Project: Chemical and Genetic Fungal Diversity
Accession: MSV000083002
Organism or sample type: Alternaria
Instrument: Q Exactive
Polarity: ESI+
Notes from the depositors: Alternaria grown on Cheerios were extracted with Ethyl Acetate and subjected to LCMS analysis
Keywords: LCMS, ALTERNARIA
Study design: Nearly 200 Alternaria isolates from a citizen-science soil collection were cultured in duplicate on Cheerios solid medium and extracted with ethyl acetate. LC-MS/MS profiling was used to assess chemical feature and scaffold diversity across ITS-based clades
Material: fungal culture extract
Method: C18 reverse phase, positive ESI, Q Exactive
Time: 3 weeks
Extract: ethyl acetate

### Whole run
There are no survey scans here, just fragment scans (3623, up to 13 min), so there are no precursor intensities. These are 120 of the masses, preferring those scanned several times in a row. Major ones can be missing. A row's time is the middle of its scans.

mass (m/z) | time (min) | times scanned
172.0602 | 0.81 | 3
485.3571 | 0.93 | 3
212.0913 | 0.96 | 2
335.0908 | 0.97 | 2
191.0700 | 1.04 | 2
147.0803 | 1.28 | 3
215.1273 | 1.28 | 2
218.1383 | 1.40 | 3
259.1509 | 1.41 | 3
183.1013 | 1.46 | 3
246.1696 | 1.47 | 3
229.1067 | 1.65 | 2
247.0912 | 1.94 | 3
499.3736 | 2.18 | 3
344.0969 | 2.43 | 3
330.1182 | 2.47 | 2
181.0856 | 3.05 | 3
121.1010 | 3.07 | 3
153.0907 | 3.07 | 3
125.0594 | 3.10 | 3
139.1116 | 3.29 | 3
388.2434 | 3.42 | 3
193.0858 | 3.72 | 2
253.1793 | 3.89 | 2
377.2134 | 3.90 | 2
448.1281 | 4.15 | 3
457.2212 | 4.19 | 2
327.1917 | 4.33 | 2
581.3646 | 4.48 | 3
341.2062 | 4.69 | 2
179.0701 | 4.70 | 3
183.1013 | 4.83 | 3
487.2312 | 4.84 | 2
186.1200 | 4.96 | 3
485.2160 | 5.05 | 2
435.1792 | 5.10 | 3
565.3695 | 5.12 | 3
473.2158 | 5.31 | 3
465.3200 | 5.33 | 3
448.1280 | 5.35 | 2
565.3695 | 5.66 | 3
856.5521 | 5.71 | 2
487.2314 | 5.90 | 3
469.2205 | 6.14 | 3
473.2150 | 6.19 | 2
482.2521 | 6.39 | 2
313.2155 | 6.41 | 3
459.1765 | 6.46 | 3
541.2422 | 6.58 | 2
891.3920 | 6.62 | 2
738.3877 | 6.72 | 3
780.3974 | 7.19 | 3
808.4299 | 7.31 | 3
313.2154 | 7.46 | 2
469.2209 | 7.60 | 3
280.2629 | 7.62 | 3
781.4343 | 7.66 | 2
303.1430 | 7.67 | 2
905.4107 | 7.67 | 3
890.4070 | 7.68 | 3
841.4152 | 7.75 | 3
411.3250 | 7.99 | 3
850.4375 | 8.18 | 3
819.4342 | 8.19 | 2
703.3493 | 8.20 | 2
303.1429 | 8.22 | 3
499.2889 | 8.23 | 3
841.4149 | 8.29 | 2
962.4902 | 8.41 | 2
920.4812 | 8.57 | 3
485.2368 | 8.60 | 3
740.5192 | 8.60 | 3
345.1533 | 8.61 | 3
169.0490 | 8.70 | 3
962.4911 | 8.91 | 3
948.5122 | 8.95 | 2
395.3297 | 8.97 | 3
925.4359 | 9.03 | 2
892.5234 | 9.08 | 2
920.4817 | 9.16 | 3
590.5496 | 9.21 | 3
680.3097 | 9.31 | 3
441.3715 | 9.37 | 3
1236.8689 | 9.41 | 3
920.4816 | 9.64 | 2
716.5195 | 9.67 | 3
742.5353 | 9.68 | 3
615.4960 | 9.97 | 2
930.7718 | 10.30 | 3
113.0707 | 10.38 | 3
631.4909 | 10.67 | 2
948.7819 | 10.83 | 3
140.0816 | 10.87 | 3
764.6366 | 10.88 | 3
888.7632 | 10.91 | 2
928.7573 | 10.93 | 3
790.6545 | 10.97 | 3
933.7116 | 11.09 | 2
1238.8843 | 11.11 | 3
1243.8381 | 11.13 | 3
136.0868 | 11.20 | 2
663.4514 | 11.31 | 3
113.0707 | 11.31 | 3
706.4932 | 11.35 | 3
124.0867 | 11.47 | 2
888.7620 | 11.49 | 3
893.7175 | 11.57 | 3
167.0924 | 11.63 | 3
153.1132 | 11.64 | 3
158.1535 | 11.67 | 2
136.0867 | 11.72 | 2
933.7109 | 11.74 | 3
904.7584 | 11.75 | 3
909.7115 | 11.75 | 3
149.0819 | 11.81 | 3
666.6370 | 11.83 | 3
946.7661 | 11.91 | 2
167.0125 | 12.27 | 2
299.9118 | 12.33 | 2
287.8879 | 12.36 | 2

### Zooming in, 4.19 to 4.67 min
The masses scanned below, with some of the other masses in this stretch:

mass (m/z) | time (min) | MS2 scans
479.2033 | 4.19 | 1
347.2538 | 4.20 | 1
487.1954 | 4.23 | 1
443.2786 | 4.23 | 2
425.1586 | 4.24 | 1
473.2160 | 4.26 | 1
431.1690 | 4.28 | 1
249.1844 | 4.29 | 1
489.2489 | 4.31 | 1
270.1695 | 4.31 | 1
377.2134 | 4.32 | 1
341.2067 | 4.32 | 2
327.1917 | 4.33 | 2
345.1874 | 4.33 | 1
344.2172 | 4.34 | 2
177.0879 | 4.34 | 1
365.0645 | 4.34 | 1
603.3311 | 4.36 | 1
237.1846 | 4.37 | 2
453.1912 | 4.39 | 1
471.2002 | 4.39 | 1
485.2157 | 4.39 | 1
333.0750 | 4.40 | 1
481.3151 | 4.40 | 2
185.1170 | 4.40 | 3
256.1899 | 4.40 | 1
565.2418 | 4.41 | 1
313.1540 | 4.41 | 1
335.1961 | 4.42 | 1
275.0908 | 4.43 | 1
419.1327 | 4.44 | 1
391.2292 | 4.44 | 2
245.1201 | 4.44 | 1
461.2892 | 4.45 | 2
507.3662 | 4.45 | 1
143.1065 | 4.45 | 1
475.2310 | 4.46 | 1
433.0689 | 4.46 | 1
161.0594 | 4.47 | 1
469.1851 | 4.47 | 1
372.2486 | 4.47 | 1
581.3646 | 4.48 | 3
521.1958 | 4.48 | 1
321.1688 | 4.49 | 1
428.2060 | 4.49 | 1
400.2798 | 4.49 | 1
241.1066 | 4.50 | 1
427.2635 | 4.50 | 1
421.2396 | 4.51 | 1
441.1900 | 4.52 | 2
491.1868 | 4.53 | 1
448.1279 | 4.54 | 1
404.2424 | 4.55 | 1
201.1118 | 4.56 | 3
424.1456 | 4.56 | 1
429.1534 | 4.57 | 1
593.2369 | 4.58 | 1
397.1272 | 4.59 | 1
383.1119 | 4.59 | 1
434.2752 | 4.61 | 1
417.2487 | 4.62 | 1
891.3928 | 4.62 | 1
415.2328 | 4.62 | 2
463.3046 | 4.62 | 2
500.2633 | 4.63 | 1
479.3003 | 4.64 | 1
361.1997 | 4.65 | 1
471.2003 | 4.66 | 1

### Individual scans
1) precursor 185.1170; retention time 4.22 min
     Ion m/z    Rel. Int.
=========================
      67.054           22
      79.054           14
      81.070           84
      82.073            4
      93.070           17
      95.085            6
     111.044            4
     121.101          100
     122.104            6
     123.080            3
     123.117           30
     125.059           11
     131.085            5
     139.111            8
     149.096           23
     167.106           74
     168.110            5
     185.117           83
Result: Ion formula C10H17O3+; adduct and structure open.
Assigned peaks:
- m/z 185.117 C10H17O3+ (precursor)
- m/z 167.106 C10H15O2+ (H2O lost)
- m/z 149.096 C10H13O+ (2 H2O lost)
- m/z 139.111 C9H15O+ (CH2O2 lost)
- m/z 131.085 C10H11+ (3 H2O lost)
- m/z 125.059 C7H9O2+ (C3H8O lost)
- m/z 123.117 C9H15+ (CH2O3 lost)
- m/z 121.101 C9H13+ (CH2O2 + H2O lost)
- m/z 111.044 C6H7O2+ (C4H10O lost)
- m/z 95.085 C7H11+ (C3H6O3 lost)
- m/z 93.070 C7H9+ (C3H8O3 lost)
- m/z 81.070 C6H9+ (C4H8O3 lost)
- m/z 79.054 C6H7+ (C4H10O3 lost)
- m/z 67.054 C5H7+ (C5H10O3 lost)

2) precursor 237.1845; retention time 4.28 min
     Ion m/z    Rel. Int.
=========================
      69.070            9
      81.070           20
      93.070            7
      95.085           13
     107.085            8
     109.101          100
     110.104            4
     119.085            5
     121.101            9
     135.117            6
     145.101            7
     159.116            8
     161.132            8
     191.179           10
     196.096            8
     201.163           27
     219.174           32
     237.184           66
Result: Likely formula C15H24O2 ([M+H]+, ion C15H25O2+).
Assigned peaks:
- m/z 237.184 C15H25O2+ (precursor)
- m/z 219.174 C15H23O+ (H2O lost)
- m/z 201.163 C15H21+ (2 H2O lost)
- m/z 191.179 C14H23+ (CH2O2 lost)
- m/z 161.132 C12H17+ (C3H8O2 lost)
- m/z 159.116 C12H15+
- m/z 135.117 C10H15+ (C5H10O2 lost)
- m/z 121.101 C9H13+ (C6H12O2 lost)
- m/z 119.085 C9H11+ (C6H14O2 lost)
- m/z 109.101 C8H13+ (C7H12O2 lost)
- m/z 107.085 C8H11+ (C7H14O2 lost)
- m/z 95.085 C7H11+ (C8H14O2 lost)
- m/z 93.070 C7H9+ (C8H16O2 lost)
- m/z 81.070 C6H9+ (C9H16O2 lost)
- m/z 69.070 C5H9+ (C10H16O2 lost)

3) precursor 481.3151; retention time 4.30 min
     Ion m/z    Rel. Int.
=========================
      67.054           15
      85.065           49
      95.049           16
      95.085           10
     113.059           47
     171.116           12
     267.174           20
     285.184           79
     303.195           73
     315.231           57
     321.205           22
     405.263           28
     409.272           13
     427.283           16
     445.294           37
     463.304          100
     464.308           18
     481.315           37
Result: Ion formula C27H45O7+; adduct and structure open. Likely class: Steroids and steroid derivatives.
Assigned peaks:
- m/z 481.315 C27H45O7+ (precursor)
- m/z 463.304 C27H43O6+ (H2O lost)
- m/z 445.294 C27H41O5+ (2 H2O lost)
- m/z 427.283 C27H39O4+ (3 H2O lost)
- m/z 409.272 C27H37O3+
- m/z 405.263 C24H37O5+ (C3H8O2 lost)
- m/z 321.205 C19H29O4+ (C8H16O3 lost)
- m/z 315.231 C21H31O2+ (C6H14O5 lost)
- m/z 303.195 C19H27O3+ (C8H18O4 lost)
- m/z 171.116 C13H15+
- m/z 113.059 C6H9O2+
- m/z 95.085 C7H11+
- m/z 95.049 C6H7O+
- m/z 85.065 C5H9O+
- m/z 67.054 C5H7+

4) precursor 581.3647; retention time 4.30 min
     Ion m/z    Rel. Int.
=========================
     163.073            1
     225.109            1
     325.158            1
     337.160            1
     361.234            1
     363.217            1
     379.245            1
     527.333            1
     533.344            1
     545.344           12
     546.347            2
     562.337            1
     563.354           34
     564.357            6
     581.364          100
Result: Likely formula C30H54O9 ([M+Na]+, ion C30H54NaO9+).
Assigned peaks:
- m/z 581.364 C30H54NaO9+ (precursor)
- m/z 563.354 C30H52NaO8+ (H2O lost)
- m/z 379.245 C20H36NaO5+
- m/z 337.160 C16H26NaO6+

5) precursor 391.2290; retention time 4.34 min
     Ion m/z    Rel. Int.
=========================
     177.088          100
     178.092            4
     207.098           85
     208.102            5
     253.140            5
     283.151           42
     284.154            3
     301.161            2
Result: Level 2: Hexa(methoxymethyl)melamine | C15H30N6O6 | [M+H]+ | COCN(COC)c1nc(N(COC)COC)nc(N(COC)COC)n1. Compound class: Organic nitrogen compounds / Organonitrogen compounds.
Assigned peaks:
- m/z 301.161 C11H21N6O4+ (C4H10O2 lost)
- m/z 207.098 C8H11N6O+
- m/z 177.088 C7H9N6+

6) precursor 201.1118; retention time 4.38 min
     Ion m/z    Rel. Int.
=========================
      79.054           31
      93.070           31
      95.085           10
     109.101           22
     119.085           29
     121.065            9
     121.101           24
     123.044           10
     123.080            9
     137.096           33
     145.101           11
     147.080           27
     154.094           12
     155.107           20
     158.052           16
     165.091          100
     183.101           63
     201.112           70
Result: Ion formula C10H17O4+; adduct and structure open.
Assigned peaks:
- m/z 201.112 C10H17O4+ (precursor)
- m/z 183.101 C10H15O3+ (H2O lost)
- m/z 165.091 C10H13O2+ (2 H2O lost)
- m/z 155.107 C9H15O2+ (CH2O2 lost)
- m/z 147.080 C10H11O+ (3 H2O lost)
- m/z 137.096 C9H13O+ (CH2O2 + H2O lost)
- m/z 123.080 C8H11O+ (C2H6O3 lost)
- m/z 123.044 C7H7O2+
- m/z 121.101 C9H13+ (CH4O4 lost)
- m/z 121.065 C8H9O+
- m/z 119.085 C9H11+
- m/z 109.101 C8H13+ (C2H4O4 lost)
- m/z 95.085 C7H11+ (C3H6O4 lost)
- m/z 93.070 C7H9+ (C3H8O4 lost)
- m/z 79.054 C6H7+ (C4H10O4 lost)

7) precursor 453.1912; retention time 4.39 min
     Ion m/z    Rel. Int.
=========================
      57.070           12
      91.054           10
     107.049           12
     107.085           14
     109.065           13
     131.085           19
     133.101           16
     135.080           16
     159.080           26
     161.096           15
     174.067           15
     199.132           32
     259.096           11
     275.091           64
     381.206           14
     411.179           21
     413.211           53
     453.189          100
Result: Ion formula C26H29O7+; adduct and structure open.
Assigned peaks:
- m/z 453.189 C26H29O7+ (precursor)
- m/z 411.179 C24H27O6+ (C2H2O lost)
- m/z 381.206 C24H29O4+ (C2O3 lost)
- m/z 275.091 C15H15O5+ (C11H14O2 lost)
- m/z 259.096 C15H15O4+ (C11H14O3 lost)
- m/z 199.132 C11H19O3+
- m/z 174.067 C11H10O2+•
- m/z 161.096 C11H13O+
- m/z 159.080 C11H11O+
- m/z 135.080 C9H11O+
- m/z 133.101 C10H13+
- m/z 131.085 C10H11+
- m/z 109.065 C7H9O+
- m/z 107.085 C8H11+
- m/z 107.049 C7H7O+
- m/z 91.054 C7H7+
- m/z 57.070 C4H9+

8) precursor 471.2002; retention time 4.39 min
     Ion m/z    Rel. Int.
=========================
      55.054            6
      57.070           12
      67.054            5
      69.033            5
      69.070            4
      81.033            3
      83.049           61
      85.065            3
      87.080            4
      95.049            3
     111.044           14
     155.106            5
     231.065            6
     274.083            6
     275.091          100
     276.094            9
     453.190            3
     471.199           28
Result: Ion formula C26H31O8+; adduct and structure open.
Assigned peaks:
- m/z 471.199 C26H31O8+ (precursor)
- m/z 275.091 C15H15O5+ (C11H16O3 lost)
- m/z 231.065 C13H11O4+
- m/z 155.106 C9H15O2+
- m/z 111.044 C6H7O2+
- m/z 87.080 C5H11O+
- m/z 83.049 C5H7O+
- m/z 69.070 C5H9+
- m/z 69.033 C4H5O+
- m/z 67.054 C5H7+
- m/z 57.070 C4H9+
- m/z 55.054 C4H7+

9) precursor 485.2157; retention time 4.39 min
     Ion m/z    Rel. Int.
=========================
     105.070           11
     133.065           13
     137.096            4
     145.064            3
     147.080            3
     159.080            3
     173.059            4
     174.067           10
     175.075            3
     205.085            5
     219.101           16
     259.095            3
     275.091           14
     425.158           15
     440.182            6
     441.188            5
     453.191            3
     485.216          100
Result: Ion formula C27H33O8+; adduct and structure open.
Assigned peaks:
- m/z 485.216 C27H33O8+ (precursor)
- m/z 453.191 C26H29O7+ (CH4O lost)
- m/z 441.188 C25H29O7+ (C2H4O lost)
- m/z 440.182 C25H28O7+•
- m/z 425.158 C24H25O7+ (C3H8O lost)
- m/z 275.091 C15H15O5+
- m/z 259.095 C15H15O4+
- m/z 219.101 C13H15O3+
- m/z 205.085 C12H13O3+
- m/z 175.075 C11H11O2+
- m/z 174.067 C11H10O2+•
- m/z 173.059 C11H9O2+
- m/z 159.080 C11H11O+
- m/z 147.080 C10H11O+
- m/z 145.064 C10H9O+
- m/z 137.096 C9H13O+
- m/z 133.065 C9H9O+
- m/z 105.070 C8H9+

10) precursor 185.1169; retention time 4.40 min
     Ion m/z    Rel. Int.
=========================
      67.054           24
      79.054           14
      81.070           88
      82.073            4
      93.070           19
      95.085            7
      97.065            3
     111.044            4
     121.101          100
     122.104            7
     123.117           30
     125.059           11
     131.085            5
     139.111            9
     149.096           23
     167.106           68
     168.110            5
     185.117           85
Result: Likely formula C10H16O3 ([M+H]+, ion C10H17O3+).
Assigned peaks:
- m/z 185.117 C10H17O3+ (precursor)
- m/z 167.106 C10H15O2+ (H2O lost)
- m/z 149.096 C10H13O+ (2 H2O lost)
- m/z 139.111 C9H15O+ (CH2O2 lost)
- m/z 131.085 C10H11+ (3 H2O lost)
- m/z 125.059 C7H9O2+ (C3H8O lost)
- m/z 123.117 C9H15+ (CH2O3 lost)
- m/z 121.101 C9H13+ (CH2O2 + H2O lost)
- m/z 111.044 C6H7O2+ (C4H10O lost)
- m/z 95.085 C7H11+ (C3H6O3 lost)
- m/z 93.070 C7H9+ (C3H8O3 lost)
- m/z 81.070 C6H9+ (C4H8O3 lost)
- m/z 79.054 C6H7+ (C4H10O3 lost)
- m/z 67.054 C5H7+ (C5H10O3 lost)

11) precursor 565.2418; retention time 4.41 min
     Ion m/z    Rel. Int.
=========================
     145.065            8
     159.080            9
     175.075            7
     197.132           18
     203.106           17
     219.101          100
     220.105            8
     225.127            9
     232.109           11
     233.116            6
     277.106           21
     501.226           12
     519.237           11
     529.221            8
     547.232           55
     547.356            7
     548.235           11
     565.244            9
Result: Best ion formula, uncertain: C32H37O9+.
Assigned peaks:
- m/z 565.244 C32H37O9+ (precursor)
- m/z 547.232 C32H35O8+ (H2O lost)
- m/z 529.221 C32H33O7+ (2 H2O lost)
- m/z 519.237 C31H35O7+ (CH2O2 lost)
- m/z 501.226 C31H33O6+ (CH2O2 + H2O lost)
- m/z 277.106 C15H17O5+
- m/z 233.116 C14H17O3+
- m/z 232.109 C14H16O3+•
- m/z 225.127 C16H17O+
- m/z 219.101 C13H15O3+
- m/z 203.106 C13H15O2+
- m/z 197.132 C15H17+
- m/z 175.075 C11H11O2+
- m/z 159.080 C11H11O+
- m/z 145.065 C10H9O+

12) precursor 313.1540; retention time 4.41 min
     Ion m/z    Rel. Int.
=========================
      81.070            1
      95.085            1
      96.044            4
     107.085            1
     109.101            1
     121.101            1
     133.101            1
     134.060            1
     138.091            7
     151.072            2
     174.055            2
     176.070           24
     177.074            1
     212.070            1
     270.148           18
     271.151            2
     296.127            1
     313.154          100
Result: Likely formula C18H20N2O3 ([M+H]+, ion C18H21N2O3+).
Assigned peaks:
- m/z 313.154 C18H21N2O3+ (precursor)
- m/z 270.148 C17H20NO2+ (HNCO lost)
- m/z 176.070 C10H10NO2+ (C8H11NO lost)
- m/z 174.055 C10H8NO2+ (C8H13NO lost)
- m/z 138.091 C8H12NO+ (C10H9NO2 lost)
- m/z 134.060 C8H8NO+ (C10H13NO2 lost)
- m/z 96.044 C5H6NO+

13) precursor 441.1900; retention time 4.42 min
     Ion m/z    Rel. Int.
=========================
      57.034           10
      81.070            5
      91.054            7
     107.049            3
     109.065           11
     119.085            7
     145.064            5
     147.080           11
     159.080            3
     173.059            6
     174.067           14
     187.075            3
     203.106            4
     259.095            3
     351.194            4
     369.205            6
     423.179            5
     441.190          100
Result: Ion formula C25H29O7+; adduct and structure open.
Assigned peaks:
- m/z 441.190 C25H29O7+ (precursor)
- m/z 423.179 C25H27O6+ (H2O lost)
- m/z 369.205 C23H29O4+ (C2O3 lost)
- m/z 351.194 C23H27O3+ (C2H2O4 lost)
- m/z 203.106 C13H15O2+
- m/z 187.075 C12H11O2+
- m/z 174.067 C11H10O2+•
- m/z 173.059 C11H9O2+
- m/z 159.080 C11H11O+
- m/z 147.080 C10H11O+
- m/z 145.064 C10H9O+
- m/z 119.085 C9H11+
- m/z 109.065 C7H9O+
- m/z 107.049 C7H7O+
- m/z 91.054 C7H7+
- m/z 81.070 C6H9+
- m/z 57.034 C3H5O+

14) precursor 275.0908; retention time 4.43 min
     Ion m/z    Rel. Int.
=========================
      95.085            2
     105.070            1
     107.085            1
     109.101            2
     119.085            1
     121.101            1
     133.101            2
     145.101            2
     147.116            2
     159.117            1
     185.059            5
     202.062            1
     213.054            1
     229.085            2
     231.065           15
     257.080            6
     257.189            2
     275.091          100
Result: Ion formula C15H15O5+; adduct and structure open.
Assigned peaks:
- m/z 275.091 C15H15O5+ (precursor)
- m/z 257.080 C15H13O4+ (H2O lost)
- m/z 231.065 C13H11O4+ (C2H4O lost)
- m/z 229.085 C14H13O3+ (CH2O2 lost)
- m/z 213.054 C13H9O3+ (C2H6O2 lost)
- m/z 185.059 C12H9O2+ (C3H6O3 lost)
- m/z 159.117 C12H15+ (C3O5 lost)
- m/z 145.101 C11H13+ (C4H2O5 lost)
- m/z 119.085 C9H11+ (C6H4O5 lost)
- m/z 107.085 C8H11+ (C7H4O5 lost)
- m/z 105.070 C8H9+ (C7H6O5 lost)
- m/z 95.085 C7H11+ (C8H4O5 lost)

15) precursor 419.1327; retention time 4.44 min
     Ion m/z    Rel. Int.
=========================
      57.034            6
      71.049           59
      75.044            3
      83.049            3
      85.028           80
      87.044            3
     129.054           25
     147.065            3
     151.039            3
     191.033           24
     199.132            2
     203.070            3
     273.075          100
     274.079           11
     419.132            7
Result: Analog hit: Iriflophenone 2-O-alpha-rhamnoside | CC1OC(Oc2cc(O)cc(O)c2C(=O)c2ccc(O)cc2)C(O)C(O)C1O | [M+H]+ | delta +26.0157 | +C2H2. So [M+H]+ of C21H22O9. Treat the relationship as a lead only.
Assigned peaks:
- m/z 419.132 C21H23O9+ (precursor)
- m/z 273.075 C15H13O5+ (C6H10O4 lost)
- m/z 191.033 C10H7O4+
- m/z 147.065 C6H11O4+
- m/z 129.054 C6H9O3+
- m/z 87.044 C4H7O2+
- m/z 85.028 C4H5O2+
- m/z 83.049 C5H7O+
- m/z 71.049 C4H7O+
- m/z 57.034 C3H5O+

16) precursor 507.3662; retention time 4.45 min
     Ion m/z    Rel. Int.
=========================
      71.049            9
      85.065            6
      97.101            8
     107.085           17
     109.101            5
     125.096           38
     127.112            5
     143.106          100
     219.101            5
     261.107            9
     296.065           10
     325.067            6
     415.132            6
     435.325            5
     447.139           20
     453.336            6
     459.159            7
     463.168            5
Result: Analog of Cycloastragenol (CC(C)(O)C1CCC(C)(C2C(O)CC3(C)C4CC(O)C5C(C)(C)C(O)CCC56CC46CCC23C)O1); mass difference +15.9949, +O. Likely C30H50O6, observed as [M+H]+. The link is tentative.
Assigned peaks:
- m/z 453.336 C30H45O3+ (3 H2O lost)
- m/z 435.325 C30H43O2+
- m/z 143.106 C8H15O2+
- m/z 127.112 C8H15O+
- m/z 125.096 C8H13O+
- m/z 109.101 C8H13+
- m/z 107.085 C8H11+
- m/z 97.101 C7H13+
- m/z 85.065 C5H9O+
- m/z 71.049 C4H7O+

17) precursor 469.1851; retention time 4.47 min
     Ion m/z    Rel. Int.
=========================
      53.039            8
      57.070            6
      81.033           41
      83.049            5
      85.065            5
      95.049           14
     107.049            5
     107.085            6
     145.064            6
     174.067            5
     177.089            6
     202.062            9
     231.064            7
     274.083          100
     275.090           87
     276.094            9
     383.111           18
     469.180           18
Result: Formula C26H28O8 ([M+H]+), rings plus double bonds: 13. No structure assigned.
Assigned peaks:
- m/z 469.180 C26H29O8+ (precursor)
- m/z 383.111 C21H19O7+ (C5H10O lost)
- m/z 275.090 C15H15O5+ (C11H14O3 lost)
- m/z 274.083 C15H14O5+•
- m/z 231.064 C13H11O4+
- m/z 145.064 C10H9O+
- m/z 107.085 C8H11+
- m/z 107.049 C7H7O+
- m/z 95.049 C6H7O+
- m/z 85.065 C5H9O+
- m/z 83.049 C5H7O+
- m/z 81.033 C5H5O+
- m/z 57.070 C4H9+
- m/z 53.039 C4H5+

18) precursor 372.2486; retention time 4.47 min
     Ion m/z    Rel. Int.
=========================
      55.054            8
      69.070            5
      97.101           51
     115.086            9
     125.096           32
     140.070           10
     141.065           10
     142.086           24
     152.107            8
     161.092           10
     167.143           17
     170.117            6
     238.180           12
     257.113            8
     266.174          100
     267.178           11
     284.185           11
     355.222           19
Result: Likely formula C18H30N2O5 ([M+NH4]+, ion C18H34N3O5+).
Assigned peaks:
- m/z 355.222 C18H31N2O5+ (NH3 lost)
- m/z 284.185 C15H26NO4+ (C3H8N2O lost)
- m/z 266.174 C15H24NO3+ (C3H10N2O2 lost)
- m/z 257.113 C11H17N2O5+ (C7H17N lost)
- m/z 238.180 C14H24NO2+ (C4H10N2O3 lost)
- m/z 170.117 C9H16NO2+
- m/z 167.143 C11H19O+
- m/z 161.092 C6H13N2O3+
- m/z 152.107 C9H14NO+
- m/z 142.086 C7H12NO2+
- m/z 141.065 C6H9N2O2+
- m/z 140.070 C7H10NO2+
- m/z 125.096 C8H13O+
- m/z 115.086 C5H11N2O+
- m/z 97.101 C7H13+
- m/z 69.070 C5H9+
- m/z 55.054 C4H7+

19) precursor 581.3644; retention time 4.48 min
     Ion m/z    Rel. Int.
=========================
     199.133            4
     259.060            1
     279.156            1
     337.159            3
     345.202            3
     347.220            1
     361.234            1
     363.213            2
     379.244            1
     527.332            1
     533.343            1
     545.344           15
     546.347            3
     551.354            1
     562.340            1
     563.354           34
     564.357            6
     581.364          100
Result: Likely formula C30H54O9 ([M+Na]+, ion C30H54NaO9+).
Assigned peaks:
- m/z 581.364 C30H54NaO9+ (precursor)
- m/z 563.354 C30H52NaO8+ (H2O lost)
- m/z 363.213 C19H32NaO5+
- m/z 345.202 C19H30NaO4+
- m/z 199.133 C11H19O3+

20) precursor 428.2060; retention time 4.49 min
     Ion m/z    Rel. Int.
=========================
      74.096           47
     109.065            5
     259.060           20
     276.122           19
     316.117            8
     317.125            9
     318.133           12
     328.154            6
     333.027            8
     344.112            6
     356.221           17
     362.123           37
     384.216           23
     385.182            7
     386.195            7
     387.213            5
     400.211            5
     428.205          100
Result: Best ion formula, uncertain: C24H30NO6+.
Assigned peaks:
- m/z 428.205 C24H30NO6+ (precursor)
- m/z 400.211 C23H30NO5+ (CO lost)
- m/z 386.195 C22H28NO5+ (C2H2O lost)
- m/z 384.216 C23H30NO4+ (CO2 lost)
- m/z 356.221 C22H30NO3+ (C2O3 lost)
- m/z 344.112 C18H18NO6+ (C6H12 lost)
- m/z 328.154 C19H22NO4+ (C5H8O2 lost)
- m/z 318.133 C17H20NO5+ (C7H10O lost)
- m/z 317.125 C17H19NO5+•
- m/z 316.117 C17H18NO5+ (C7H12O lost)
- m/z 276.122 C15H18NO4+ (C9H12O2 lost)
- m/z 259.060 C14H11O5+ (C10H19NO lost)
- m/z 109.065 C7H9O+
- m/z 74.096 C4H12N+

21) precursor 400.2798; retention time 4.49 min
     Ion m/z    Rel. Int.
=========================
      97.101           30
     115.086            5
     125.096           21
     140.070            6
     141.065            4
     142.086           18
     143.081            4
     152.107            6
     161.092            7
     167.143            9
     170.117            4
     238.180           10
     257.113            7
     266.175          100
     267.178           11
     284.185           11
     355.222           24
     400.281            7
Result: Neutral losses: C2H7N to 355.222. Ranked ion formulas (unconfirmed): C20H38N3O5+, score 0.52. Top candidate: [M+H]+ of C20H37N3O5. Under C20H38N3O5+: fragment formulas: 355.222 C18H31N2O5+, 284.185 C15H26NO4+, 266.175 C15H24NO3+, 257.113 C11H17N2O5+, 238.180 C14H24NO2+, 170.117 C9H16NO2+, 167.143 C11H19O+, 161.092 C6H13N2O3+, 152.107 C9H14NO+, 143.081 C6H11N2O2+, 142.086 C7H12NO2+, 141.065 C6H9N2O2+, 140.070 C7H10NO2+, 125.096 C8H13O+, 115.086 C5H11N2O+, 97.101 C7H13+. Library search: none.

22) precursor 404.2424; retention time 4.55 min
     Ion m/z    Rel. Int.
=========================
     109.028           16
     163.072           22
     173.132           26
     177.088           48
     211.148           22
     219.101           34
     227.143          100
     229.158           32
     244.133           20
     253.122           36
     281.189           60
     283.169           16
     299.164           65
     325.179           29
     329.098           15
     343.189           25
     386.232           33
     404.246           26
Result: Likely formula C23H33NO5 ([M+H]+, ion C23H34NO5+).
Assigned peaks:
- m/z 404.246 C23H34NO5+ (precursor)
- m/z 386.232 C23H32NO4+ (H2O lost)
- m/z 343.189 C21H27O4+ (C2H7NO lost)
- m/z 325.179 C21H25O3+
- m/z 299.164 C19H23O3+ (C4H11NO2 lost)
- m/z 283.169 C19H23O2+ (C4H11NO3 lost)
- m/z 281.189 C20H25O+ (C3H9NO4 lost)
- m/z 244.133 C15H18NO2+ (C8H16O3 lost)
- m/z 229.158 C16H21O+ (C7H13NO4 lost)
- m/z 227.143 C16H19O+ (C7H15NO4 lost)
- m/z 219.101 C13H15O3+ (C10H19NO2 lost)
- m/z 211.148 C16H19+ (C7H15NO5 lost)
- m/z 173.132 C13H17+
- m/z 109.028 C6H5O2+

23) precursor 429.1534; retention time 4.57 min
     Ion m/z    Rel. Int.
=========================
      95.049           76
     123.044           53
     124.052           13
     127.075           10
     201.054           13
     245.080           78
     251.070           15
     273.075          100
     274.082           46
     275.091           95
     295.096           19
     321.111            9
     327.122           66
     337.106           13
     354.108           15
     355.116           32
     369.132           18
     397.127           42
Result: Ion formula C23H25O8+; adduct and structure open.
Assigned peaks:
- m/z 397.127 C22H21O7+ (CH4O lost)
- m/z 369.132 C21H21O6+ (C2H4O2 lost)
- m/z 355.116 C20H19O6+ (C3H6O2 lost)
- m/z 354.108 C20H18O6+•
- m/z 337.106 C20H17O5+ (C3H8O3 lost)
- m/z 327.122 C19H19O5+ (C4H6O3 lost)
- m/z 321.111 C20H17O4+ (C3H8O4 lost)
- m/z 295.096 C18H15O4+ (C5H10O4 lost)
- m/z 275.091 C15H15O5+ (C8H10O3 lost)
- m/z 274.082 C15H14O5+•
- m/z 273.075 C15H13O5+ (C8H12O3 lost)
- m/z 251.070 C16H11O3+ (C7H14O5 lost)
- m/z 245.080 C14H13O4+ (C9H12O4 lost)
- m/z 201.054 C12H9O3+
- m/z 127.075 C7H11O2+
- m/z 124.052 C7H8O2+•
- m/z 123.044 C7H7O2+
- m/z 95.049 C6H7O+

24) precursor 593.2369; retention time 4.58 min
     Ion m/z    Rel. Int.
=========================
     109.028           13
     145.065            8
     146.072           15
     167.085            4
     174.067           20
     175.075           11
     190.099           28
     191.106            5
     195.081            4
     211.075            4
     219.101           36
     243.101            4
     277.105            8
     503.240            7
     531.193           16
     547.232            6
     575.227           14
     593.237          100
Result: C33H37O10+ fits the precursor's mass; [M+H]+ of C33H36O10. Structure not assigned.
Assigned peaks:
- m/z 593.237 C33H37O10+ (precursor)
- m/z 575.227 C33H35O9+ (H2O lost)
- m/z 547.232 C32H35O8+ (CH2O2 lost)
- m/z 503.240 C31H35O6+ (C2H2O4 lost)
- m/z 243.101 C15H15O3+
- m/z 219.101 C13H15O3+
- m/z 211.075 C14H11O2+
- m/z 195.081 C14H11O+
- m/z 191.106 C12H15O2+
- m/z 190.099 C12H14O2+•
- m/z 175.075 C11H11O2+
- m/z 174.067 C11H10O2+•
- m/z 167.085 C13H11+
- m/z 146.072 C10H10O+•
- m/z 145.065 C10H9O+
- m/z 109.028 C6H5O2+

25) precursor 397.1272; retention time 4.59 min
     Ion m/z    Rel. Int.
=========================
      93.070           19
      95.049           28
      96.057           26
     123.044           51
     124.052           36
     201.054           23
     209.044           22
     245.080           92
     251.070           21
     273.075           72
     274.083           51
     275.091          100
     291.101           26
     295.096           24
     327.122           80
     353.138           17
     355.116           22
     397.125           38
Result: Ion formula C22H21O7+; adduct and structure open.
Assigned peaks:
- m/z 397.125 C22H21O7+ (precursor)
- m/z 355.116 C20H19O6+ (C2H2O lost)
- m/z 353.138 C21H21O5+ (CO2 lost)
- m/z 327.122 C19H19O5+ (C3H2O2 lost)
- m/z 295.096 C18H15O4+ (C4H6O3 lost)
- m/z 291.101 C19H15O3+ (C3H6O4 lost)
- m/z 275.091 C15H15O5+ (C7H6O2 lost)
- m/z 274.083 C15H14O5+•
- m/z 273.075 C15H13O5+ (C7H8O2 lost)
- m/z 251.070 C16H11O3+ (C6H10O4 lost)
- m/z 245.080 C14H13O4+ (C8H8O3 lost)
- m/z 209.044 C10H9O5+ (C12H12O2 lost)
- m/z 201.054 C12H9O3+ (C10H12O4 lost)
- m/z 124.052 C7H8O2+•
- m/z 123.044 C7H7O2+
- m/z 95.049 C6H7O+
- m/z 93.070 C7H9+

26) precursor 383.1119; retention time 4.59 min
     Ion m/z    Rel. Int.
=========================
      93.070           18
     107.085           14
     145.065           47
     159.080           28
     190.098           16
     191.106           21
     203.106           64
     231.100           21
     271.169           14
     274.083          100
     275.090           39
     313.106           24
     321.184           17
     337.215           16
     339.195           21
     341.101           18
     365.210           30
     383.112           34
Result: Neutral losses: C2H2O to 341.101. Fragments with one fitting formula: 107.085 C8H11+, 93.070 C7H9+. No confident formula. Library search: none.

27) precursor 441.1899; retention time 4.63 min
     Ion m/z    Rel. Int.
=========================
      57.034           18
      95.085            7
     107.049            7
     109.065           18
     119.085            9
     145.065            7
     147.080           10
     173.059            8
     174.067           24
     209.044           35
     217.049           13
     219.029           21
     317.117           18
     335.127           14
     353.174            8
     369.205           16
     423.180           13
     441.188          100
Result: Ion formula C25H29O7+; adduct and structure open.
Assigned peaks:
- m/z 441.188 C25H29O7+ (precursor)
- m/z 423.180 C25H27O6+ (H2O lost)
- m/z 369.205 C23H29O4+ (C2O3 lost)
- m/z 353.174 C22H25O4+ (C3H4O3 lost)
- m/z 335.127 C21H19O4+ (C4H10O3 lost)
- m/z 219.029 C11H7O5+
- m/z 217.049 C12H9O4+
- m/z 209.044 C10H9O5+
- m/z 174.067 C11H10O2+•
- m/z 173.059 C11H9O2+
- m/z 147.080 C10H11O+
- m/z 145.065 C10H9O+
- m/z 119.085 C9H11+
- m/z 109.065 C7H9O+
- m/z 107.049 C7H7O+
- m/z 95.085 C7H11+
- m/z 57.034 C3H5O+

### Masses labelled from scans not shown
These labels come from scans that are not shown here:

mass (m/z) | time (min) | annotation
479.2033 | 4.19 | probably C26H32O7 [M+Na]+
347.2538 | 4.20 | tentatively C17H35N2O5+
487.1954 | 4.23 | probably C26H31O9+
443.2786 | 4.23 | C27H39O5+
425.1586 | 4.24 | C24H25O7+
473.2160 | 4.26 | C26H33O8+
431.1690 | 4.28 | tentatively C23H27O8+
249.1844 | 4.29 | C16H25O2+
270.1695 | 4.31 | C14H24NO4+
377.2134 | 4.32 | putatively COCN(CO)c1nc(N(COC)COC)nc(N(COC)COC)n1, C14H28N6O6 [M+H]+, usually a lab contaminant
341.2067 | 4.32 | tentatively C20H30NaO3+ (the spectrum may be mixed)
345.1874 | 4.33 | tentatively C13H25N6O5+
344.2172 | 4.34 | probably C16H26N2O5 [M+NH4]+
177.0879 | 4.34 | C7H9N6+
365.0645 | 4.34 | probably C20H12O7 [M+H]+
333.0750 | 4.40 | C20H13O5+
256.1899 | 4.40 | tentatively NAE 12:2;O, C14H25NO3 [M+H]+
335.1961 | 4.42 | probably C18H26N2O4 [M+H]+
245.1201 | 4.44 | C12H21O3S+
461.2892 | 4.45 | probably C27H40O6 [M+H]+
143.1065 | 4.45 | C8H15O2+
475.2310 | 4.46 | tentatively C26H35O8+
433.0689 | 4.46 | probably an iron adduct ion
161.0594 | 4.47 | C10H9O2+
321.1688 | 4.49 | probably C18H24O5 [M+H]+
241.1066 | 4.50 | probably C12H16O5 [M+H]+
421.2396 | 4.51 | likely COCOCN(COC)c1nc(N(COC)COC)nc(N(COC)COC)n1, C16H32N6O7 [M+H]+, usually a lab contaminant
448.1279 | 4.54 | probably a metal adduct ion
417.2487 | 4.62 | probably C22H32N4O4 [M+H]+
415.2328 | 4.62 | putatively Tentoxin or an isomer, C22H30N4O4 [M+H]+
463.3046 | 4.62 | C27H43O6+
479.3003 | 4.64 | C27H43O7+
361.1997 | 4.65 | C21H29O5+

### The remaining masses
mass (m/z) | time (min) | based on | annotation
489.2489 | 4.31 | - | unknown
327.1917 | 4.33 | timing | probably [M+H]+ of the molecule that gives 344.2172 (C16H26N2O5)
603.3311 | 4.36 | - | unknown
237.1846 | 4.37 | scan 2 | probably C15H24O2 [M+H]+
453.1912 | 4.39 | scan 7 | C26H29O7+
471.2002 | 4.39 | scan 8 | C26H31O8+
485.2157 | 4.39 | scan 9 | C27H33O8+
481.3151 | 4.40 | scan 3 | C27H45O7+
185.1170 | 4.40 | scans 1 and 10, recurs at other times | probably C10H16O3 [M+H]+ (perhaps background, or a peak's tail)
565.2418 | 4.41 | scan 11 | tentatively C32H37O9+
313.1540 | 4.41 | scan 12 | probably C18H20N2O3 [M+H]+
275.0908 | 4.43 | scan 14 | C15H15O5+
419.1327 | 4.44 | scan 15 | probably C21H22O9 [M+H]+
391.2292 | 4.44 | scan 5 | putatively Hexa(methoxymethyl)melamine, C15H30N6O6 [M+H]+, usually a lab contaminant
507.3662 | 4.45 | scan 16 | probably C30H50O6 [M+H]+
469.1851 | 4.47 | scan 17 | probably C26H28O8 [M+H]+
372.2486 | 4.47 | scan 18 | probably C18H30N2O5 [M+NH4]+
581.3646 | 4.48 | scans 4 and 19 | probably C30H54O9 [M+Na]+
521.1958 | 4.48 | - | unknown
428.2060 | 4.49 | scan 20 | tentatively C24H30NO6+
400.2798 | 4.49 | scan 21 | unknown
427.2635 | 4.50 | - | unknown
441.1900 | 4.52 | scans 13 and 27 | C25H29O7+
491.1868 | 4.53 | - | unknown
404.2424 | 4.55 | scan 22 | probably C23H33NO5 [M+H]+
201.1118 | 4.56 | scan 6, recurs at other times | C10H17O4+ (perhaps background, or a peak's tail)
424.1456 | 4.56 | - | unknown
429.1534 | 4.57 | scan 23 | C23H25O8+
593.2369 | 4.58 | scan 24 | probably C33H36O10 [M+H]+
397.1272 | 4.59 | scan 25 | C22H21O7+
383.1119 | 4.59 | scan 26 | unknown
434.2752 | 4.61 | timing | probably [M+NH4]+ of the molecule that gives 417.2487 (C22H32N4O4)
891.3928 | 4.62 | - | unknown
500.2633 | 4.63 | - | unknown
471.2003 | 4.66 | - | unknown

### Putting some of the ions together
- At 4.34 min, 2 masses probably come from one molecule, C16H26N2O5: 344.2172 [M+NH4]+ and 327.1917 [M+H]+.
- At 4.62 min, 2 masses probably come from one molecule, C22H32N4O4: 417.2487 [M+H]+ and 434.2752 [M+NH4]+.